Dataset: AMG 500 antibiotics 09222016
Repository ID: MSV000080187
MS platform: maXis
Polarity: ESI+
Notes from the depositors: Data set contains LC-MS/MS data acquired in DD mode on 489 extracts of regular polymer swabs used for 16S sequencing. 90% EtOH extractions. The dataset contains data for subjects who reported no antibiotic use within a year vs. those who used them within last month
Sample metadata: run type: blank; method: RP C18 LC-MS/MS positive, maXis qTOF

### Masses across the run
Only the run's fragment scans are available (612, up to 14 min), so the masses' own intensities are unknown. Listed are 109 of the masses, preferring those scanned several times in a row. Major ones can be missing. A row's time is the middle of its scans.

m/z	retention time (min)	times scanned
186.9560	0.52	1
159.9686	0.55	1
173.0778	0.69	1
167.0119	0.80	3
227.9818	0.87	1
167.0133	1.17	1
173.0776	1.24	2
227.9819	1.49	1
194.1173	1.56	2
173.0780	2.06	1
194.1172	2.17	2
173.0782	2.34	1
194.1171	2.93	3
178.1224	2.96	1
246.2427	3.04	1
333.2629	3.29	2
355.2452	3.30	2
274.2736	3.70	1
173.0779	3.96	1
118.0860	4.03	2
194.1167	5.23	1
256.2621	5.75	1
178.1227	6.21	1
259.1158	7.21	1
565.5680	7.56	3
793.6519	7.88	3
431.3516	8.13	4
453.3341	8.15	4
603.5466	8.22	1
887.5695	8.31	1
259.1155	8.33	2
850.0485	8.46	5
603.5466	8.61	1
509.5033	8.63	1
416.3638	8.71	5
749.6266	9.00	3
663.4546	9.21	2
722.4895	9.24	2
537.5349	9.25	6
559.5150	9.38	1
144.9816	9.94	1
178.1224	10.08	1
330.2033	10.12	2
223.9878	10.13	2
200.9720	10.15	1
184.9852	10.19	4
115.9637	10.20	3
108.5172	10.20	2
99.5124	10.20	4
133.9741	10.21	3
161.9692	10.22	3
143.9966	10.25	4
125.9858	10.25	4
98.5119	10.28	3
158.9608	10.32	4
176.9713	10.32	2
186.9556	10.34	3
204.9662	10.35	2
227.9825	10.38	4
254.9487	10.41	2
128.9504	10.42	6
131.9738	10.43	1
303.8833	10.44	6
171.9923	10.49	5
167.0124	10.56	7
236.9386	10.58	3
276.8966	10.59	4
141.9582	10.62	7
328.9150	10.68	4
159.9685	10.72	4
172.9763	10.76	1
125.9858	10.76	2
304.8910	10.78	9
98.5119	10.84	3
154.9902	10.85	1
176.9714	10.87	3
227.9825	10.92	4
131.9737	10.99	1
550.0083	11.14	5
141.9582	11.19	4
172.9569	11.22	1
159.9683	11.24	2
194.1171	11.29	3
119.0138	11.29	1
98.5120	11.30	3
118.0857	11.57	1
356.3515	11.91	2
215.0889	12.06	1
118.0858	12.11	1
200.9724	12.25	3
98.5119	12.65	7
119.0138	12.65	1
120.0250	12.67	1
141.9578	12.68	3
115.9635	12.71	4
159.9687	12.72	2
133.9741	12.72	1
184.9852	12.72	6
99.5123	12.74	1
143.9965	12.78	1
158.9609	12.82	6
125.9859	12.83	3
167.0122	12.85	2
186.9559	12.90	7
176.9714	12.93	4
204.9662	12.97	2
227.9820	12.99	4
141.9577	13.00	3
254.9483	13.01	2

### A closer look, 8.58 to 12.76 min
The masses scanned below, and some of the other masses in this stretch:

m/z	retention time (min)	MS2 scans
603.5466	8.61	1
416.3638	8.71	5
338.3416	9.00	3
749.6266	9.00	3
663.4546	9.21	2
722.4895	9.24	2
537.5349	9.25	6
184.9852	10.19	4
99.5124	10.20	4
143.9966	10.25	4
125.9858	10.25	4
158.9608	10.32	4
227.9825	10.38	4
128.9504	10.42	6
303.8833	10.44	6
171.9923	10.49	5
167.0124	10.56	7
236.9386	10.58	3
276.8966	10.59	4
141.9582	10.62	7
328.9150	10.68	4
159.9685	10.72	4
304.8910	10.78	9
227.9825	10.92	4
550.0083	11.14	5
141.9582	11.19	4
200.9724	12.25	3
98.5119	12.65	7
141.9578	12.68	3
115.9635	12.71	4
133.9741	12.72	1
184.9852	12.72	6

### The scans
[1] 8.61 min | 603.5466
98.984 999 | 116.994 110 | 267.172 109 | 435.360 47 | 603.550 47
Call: C36H76O4P+; most likely C36H75O4P as [M+H]+. No structure assigned. Class: Organic phosphoric acids and derivatives.
Peak assignments: 98.984 H4O4P+ | 267.172 C12H28O4P+ | 435.360 C24H52O4P+ | 603.550 C36H76O4P+ precursor
Structure candidates for C36H75O4P [M+H]+, most likely first: tridodecyl phosphate, CCCCCCCCCCCCOP(=O)(OCCCCCCCCCCCC)OCCCCCCCCCCCC (45%) | tris(2-butyloctyl) phosphate, CCCCCCC(CCCC)COP(=O)(OCC(CCCC)CCCCCC)OCC(CCCC)CCCCCC (6%) | tris(10-methylundecyl) phosphate, CC(C)CCCCCCCCCOP(=O)(OCCCCCCCCCC(C)C)OCCCCCCCCCC(C)C (6%) | tris(2,6,8-trimethylnonyl) phosphate, CC(C)CC(C)CCCC(C)COP(=O)(OCC(C)CCCC(C)CC(C)C)OCC(C)CCCC(C)CC(C)C (5%) | not listed (38%)

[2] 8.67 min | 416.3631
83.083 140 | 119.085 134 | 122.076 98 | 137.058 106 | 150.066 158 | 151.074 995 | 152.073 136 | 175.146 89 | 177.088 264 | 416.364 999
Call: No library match. Ranked ion formulas (unconfirmed): C26H46N3O+ 0.12.

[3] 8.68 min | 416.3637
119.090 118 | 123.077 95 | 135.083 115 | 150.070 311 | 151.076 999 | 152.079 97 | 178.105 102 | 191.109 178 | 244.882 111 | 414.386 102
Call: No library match. No confident formula.

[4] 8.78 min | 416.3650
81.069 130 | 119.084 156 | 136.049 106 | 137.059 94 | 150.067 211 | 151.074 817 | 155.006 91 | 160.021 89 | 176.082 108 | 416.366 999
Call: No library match. No confident formula.

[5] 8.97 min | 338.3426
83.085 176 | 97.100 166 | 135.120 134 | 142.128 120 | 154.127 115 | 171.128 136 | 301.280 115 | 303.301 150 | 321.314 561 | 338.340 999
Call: Likely the lipid FA 22:1 amide (C22H43NO, [M+H]+).

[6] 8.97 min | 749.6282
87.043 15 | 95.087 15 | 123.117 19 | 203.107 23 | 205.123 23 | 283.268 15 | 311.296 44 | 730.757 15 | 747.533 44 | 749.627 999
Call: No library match. No confident formula.

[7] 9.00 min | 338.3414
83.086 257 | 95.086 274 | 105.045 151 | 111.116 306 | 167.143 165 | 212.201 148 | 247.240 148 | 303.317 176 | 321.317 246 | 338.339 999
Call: Composition C22H44NO+; not identified further.

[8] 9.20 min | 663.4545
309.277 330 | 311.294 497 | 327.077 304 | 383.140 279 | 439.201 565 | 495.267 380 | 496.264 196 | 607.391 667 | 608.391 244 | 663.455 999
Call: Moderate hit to Tris(2,4-di-tert-butylphenyl)phosphate, CC(C)(C)c1cc(C(C)(C)C)ccc1OP(=O)(Oc1ccc(C(C)(C)C)cc1C(C)(C)C)Oc1ccc(C(C)(C)C)cc1C(C)(C)C; C42H63O4P as [M+H]+. The formula is firmer than the structure.
Peak assignments: 327.077 C18H16O4P+ | 383.140 C22H24O4P+ | 439.201 C26H32O4P+ | 495.267 C30H40O4P+ | 607.391 C38H56O4P+ (loss of C4H8) | 663.455 C42H64O4P+ precursor

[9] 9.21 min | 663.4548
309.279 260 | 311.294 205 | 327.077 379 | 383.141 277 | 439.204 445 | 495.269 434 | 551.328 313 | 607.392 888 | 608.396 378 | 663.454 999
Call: Likely Tris(2,4-di-tert-butylphenyl)phosphate, CC(C)(C)c1ccc(OP(=O)(Oc2ccc(C(C)(C)C)cc2C(C)(C)C)Oc2ccc(C(C)(C)C)cc2C(C)(C)C)c(C(C)(C)C)c1 (C42H63O4P, [M+H]+).
Peak assignments: 327.077 C18H16O4P+ | 383.141 C22H24O4P+ | 439.204 C26H32O4P+ | 551.328 C34H48O4P+ | 607.392 C38H56O4P+ (loss of C4H8)
Structure candidates for C42H63O4P [M+H]+, most likely first: Tris(2,4-di-tert-butylphenyl)phosphate, CC(C)(C)c1ccc(OP(=O)(Oc2ccc(C(C)(C)C)cc2C(C)(C)C)Oc2ccc(C(C)(C)C)cc2C(C)(C)C)c(C(C)(C)C)c1 (81%) | not listed (19%)

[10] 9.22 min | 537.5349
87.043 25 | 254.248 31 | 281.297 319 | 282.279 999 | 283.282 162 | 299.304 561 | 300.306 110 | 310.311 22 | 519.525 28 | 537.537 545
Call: Tentatively N-[2-(hexadecanoylamino)ethyl]hexadecanamide, CCCCCCCCCCCCCCCC(=O)NCCNC(=O)CCCCCCCCCCCCCCC or a related isomer (C34H68N2O2, [M+H]+).
Peak assignments: 281.297 C18H37N2+ | 282.279 C18H36NO+ | 299.304 C18H39N2O+ | 537.537 C34H69N2O2+ precursor

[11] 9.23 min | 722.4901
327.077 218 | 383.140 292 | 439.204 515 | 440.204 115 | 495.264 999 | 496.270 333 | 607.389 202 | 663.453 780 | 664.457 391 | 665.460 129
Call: Tentative composition C44H69NO5P+.
Peak assignments: 327.077 C18H16O4P+ | 439.204 C26H32O4P+ | 495.264 C30H40O4P+ | 607.389 C38H56O4P+ | 663.453 C42H64O4P+ (loss of C2H5NO) | 664.457 C42H65O4P+•

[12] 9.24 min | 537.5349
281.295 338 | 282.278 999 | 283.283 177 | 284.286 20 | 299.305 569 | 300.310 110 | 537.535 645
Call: Tentatively N-[2-(hexadecanoylamino)ethyl]hexadecanamide, CCCCCCCCCCCCCCCC(=O)NCCNC(=O)CCCCCCCCCCCCCCC or a related isomer (C34H68N2O2, [M+H]+).
Peak assignments: 281.295 C18H37N2+ | 282.278 C18H36NO+ | 299.305 C18H39N2O+ | 537.535 C34H69N2O2+ precursor

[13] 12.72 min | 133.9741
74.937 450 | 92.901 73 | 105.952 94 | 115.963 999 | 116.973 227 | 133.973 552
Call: Likely inorganic or metal-containing ion. A better scan would help confirm this.

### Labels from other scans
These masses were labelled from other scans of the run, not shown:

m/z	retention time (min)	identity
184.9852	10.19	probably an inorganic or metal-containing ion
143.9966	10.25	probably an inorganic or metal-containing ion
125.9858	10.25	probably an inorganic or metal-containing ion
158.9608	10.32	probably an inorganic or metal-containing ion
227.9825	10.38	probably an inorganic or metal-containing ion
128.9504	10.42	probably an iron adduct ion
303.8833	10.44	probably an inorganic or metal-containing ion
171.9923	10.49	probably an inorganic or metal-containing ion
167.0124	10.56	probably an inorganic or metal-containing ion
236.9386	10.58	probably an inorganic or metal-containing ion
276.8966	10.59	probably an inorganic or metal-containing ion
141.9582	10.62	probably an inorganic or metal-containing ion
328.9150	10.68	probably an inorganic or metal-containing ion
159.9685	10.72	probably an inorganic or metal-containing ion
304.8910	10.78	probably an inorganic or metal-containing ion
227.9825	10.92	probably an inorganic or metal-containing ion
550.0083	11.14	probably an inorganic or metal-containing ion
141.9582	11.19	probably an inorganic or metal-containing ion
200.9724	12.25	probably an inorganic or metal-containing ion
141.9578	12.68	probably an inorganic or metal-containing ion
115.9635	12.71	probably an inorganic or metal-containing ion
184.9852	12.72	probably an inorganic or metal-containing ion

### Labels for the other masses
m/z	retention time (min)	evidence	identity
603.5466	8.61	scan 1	probably C36H75O4P [M+H]+
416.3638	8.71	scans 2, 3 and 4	no label
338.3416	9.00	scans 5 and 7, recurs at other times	likely FA 22:1 amide, C22H43NO [M+H]+, usually a lab contaminant (perhaps background, or a peak's tail)
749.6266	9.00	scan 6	no label
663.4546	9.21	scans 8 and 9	likely Tris(2,4-di-tert-butylphenyl)phosphate, C42H63O4P [M+H]+, usually a lab contaminant
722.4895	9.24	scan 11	tentatively C44H69NO5P+
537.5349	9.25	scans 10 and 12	tentatively N-[2-(hexadecanoylamino)ethyl]hexadecanamide or an isomer, C34H68N2O2 [M+H]+, usually a lab contaminant
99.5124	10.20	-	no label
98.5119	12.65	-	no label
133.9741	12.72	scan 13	probably an inorganic or metal-containing ion